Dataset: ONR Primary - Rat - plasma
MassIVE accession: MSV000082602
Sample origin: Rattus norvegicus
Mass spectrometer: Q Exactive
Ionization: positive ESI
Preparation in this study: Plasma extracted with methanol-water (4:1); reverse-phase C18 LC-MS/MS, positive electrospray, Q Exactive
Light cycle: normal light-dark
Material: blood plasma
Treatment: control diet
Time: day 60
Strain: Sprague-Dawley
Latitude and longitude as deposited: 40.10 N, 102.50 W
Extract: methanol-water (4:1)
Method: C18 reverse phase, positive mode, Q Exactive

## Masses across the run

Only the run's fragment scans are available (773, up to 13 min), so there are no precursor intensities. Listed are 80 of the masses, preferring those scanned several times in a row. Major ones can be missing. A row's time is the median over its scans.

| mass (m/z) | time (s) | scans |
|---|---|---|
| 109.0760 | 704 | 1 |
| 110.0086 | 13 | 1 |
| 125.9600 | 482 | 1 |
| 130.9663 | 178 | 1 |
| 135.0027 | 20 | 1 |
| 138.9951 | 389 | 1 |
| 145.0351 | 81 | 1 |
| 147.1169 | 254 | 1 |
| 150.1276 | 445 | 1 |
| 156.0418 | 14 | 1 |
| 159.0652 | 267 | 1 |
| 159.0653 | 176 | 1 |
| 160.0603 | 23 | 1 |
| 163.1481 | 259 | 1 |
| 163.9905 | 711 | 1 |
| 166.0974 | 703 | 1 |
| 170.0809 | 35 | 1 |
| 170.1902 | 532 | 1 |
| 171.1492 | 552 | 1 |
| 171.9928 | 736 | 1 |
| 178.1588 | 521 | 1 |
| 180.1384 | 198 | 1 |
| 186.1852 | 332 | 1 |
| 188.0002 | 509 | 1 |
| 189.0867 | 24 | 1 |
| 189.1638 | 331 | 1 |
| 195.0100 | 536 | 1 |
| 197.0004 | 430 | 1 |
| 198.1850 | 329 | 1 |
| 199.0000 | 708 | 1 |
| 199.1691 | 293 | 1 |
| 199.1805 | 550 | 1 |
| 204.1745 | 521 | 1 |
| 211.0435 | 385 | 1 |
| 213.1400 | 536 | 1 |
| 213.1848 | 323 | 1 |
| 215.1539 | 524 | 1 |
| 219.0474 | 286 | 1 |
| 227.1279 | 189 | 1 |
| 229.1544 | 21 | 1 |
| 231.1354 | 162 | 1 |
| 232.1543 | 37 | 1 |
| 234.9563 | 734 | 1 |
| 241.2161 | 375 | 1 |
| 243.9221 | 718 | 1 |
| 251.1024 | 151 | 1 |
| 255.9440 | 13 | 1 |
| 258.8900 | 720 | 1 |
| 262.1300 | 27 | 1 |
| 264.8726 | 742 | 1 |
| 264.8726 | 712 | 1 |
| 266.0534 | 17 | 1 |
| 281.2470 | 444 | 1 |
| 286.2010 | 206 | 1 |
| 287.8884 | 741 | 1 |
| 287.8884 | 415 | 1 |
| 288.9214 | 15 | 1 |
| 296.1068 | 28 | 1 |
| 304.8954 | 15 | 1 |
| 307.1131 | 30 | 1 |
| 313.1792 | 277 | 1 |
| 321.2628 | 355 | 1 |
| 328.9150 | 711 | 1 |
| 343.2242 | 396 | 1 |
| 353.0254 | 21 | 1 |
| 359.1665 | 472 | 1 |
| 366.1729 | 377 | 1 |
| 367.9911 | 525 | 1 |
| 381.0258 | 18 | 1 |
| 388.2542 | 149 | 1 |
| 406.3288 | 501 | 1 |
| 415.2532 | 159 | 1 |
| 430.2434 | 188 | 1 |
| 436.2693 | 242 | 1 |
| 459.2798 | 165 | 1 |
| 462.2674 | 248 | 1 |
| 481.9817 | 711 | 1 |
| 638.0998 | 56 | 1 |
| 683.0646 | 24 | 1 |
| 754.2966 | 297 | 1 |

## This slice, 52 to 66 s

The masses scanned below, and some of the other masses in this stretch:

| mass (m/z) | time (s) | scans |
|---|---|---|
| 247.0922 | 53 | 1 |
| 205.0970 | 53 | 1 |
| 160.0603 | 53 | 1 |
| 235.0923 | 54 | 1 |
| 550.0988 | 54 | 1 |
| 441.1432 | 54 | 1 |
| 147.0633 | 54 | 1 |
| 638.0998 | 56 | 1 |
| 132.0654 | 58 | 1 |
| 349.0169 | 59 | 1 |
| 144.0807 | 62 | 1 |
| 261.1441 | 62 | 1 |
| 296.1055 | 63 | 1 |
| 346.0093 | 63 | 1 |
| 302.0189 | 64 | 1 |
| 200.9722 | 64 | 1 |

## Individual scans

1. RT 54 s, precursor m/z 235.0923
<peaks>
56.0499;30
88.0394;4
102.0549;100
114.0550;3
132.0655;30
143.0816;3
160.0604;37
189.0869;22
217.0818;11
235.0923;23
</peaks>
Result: [M+H]+ of C8H14N2O6; a weak lead is Ethylenediaminetriacetic acid, O=C(O)CNCCN(CC(=O)O)CC(=O)O or something close to it. Estimated probability 0.51.
Structure candidates for C8H14N2O6 [M+H]+, most likely first: Ethylenediaminetriacetic acid, O=C(O)CNCCN(CC(=O)O)CC(=O)O: 50%; other: 50%
Fragment ions: m/z 56.0499 C3H6N+; m/z 102.0549 C4H8NO2+; m/z 132.0655 C5H10NO3+; m/z 160.0604 C6H10NO4+; m/z 189.0869 C7H13N2O4+; m/z 217.0818 C8H13N2O5+; m/z 235.0923 C8H15N2O6+ precursor

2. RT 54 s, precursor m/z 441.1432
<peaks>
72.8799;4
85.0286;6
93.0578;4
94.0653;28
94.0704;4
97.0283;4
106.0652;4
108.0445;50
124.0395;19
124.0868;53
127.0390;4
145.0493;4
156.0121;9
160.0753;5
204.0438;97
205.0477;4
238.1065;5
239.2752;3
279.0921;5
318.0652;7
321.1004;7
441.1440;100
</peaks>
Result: [M+H]+ of C18H24N4O7S, probably Cc1cc(C)nc(NS(=O)(=O)c2ccc(NC3OC(CO)C(O)C(O)C3O)cc2)n1. Estimated probability 0.72.
Structure candidates for C18H24N4O7S [M+H]+, most likely first: Cc1cc(C)nc(NS(=O)(=O)c2ccc(NC3OC(CO)C(O)C(O)C3O)cc2)n1: 72%; other: 28%
Fragment ions: m/z 85.0286 C4H5O2+; m/z 94.0653 C6H8N+; m/z 97.0283 C5H5O2+; m/z 108.0445 C6H6NO+; m/z 124.0395 C6H6NO2+; m/z 124.0868 C6H10N3+ (piece *Nc1nc(C)cc(C)n1); m/z 156.0121 C6H6NO2S+; m/z 160.0753 C10H10NO+; m/z 238.1065 C12H16NO4+; m/z 321.1004 C13H21O7S+; m/z 441.1440 C18H25N4O7S+ precursor

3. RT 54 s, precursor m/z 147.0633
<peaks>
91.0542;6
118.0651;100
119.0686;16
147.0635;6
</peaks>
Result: Formula: undetermined. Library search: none.

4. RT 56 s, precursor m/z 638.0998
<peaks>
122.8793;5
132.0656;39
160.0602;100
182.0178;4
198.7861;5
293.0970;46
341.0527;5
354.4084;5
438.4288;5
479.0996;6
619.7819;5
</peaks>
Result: Formula: undetermined. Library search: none.

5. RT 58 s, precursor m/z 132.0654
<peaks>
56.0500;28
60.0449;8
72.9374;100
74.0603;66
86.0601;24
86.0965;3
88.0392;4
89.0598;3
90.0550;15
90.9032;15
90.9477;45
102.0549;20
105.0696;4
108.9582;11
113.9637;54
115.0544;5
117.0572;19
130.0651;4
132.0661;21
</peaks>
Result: The ion is C5H10NO3+. A better scan would help confirm this.

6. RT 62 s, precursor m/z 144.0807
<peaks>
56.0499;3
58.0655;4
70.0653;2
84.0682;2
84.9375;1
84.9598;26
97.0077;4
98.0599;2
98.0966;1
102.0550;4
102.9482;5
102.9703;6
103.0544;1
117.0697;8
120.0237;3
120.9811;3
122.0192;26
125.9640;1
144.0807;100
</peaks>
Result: Best ion formula, uncertain: C10H10N+. This spectrum alone may not be enough to confirm it.

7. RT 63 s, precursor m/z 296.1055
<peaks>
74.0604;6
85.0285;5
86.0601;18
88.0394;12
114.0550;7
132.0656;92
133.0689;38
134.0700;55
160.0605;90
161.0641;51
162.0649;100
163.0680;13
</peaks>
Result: Formula: undetermined. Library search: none.

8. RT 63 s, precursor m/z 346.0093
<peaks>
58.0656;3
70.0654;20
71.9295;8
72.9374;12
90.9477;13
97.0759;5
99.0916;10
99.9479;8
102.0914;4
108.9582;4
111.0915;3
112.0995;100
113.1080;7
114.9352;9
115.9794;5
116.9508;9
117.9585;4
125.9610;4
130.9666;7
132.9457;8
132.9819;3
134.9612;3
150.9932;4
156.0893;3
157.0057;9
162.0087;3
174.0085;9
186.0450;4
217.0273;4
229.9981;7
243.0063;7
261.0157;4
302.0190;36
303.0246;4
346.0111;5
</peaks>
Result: Probably not a sample metabolite as such: iron adduct ion, FeC10H14N2O8+. Estimated probability 0.67.

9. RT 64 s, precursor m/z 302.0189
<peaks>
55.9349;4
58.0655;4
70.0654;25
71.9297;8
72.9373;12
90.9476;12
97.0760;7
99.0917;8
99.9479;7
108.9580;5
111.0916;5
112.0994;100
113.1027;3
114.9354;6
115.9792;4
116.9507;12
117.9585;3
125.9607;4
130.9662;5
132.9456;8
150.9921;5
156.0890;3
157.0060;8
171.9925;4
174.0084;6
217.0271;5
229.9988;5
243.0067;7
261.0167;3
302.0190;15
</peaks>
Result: Formula: undetermined. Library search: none.

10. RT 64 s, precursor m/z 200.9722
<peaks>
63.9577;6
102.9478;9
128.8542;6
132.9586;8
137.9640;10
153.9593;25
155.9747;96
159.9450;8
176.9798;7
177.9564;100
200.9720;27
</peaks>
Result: Likely inorganic or metal-containing ion. Estimated probability 0.80.

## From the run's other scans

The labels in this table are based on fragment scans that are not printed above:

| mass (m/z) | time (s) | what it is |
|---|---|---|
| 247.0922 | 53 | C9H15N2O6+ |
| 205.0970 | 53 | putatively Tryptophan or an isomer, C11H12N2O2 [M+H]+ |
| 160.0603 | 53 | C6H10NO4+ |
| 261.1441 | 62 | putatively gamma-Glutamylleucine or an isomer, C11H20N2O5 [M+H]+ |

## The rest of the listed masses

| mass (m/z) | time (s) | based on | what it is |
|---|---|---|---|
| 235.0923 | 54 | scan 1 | tentatively Ethylenediaminetriacetic acid or an isomer, C8H14N2O6 [M+H]+ |
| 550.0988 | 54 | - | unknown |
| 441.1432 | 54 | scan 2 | likely Cc1cc(C)nc(NS(=O)(=O)c2ccc(NC3OC(CO)C(O)C(O)C3O)cc2)n1, C18H24N4O7S [M+H]+ |
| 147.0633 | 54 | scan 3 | unknown |
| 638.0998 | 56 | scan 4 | unknown |
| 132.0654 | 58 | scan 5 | probably C5H10NO3+ |
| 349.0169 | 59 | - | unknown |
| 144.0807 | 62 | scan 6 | tentatively C10H10N+ |
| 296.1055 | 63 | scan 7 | unknown |
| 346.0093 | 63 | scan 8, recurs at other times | probably an iron adduct ion (perhaps background, or a peak's tail) |
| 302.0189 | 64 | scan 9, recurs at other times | unknown (perhaps background, or a peak's tail) |
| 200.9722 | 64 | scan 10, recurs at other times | probably an inorganic or metal-containing ion (perhaps background, or a peak's tail) |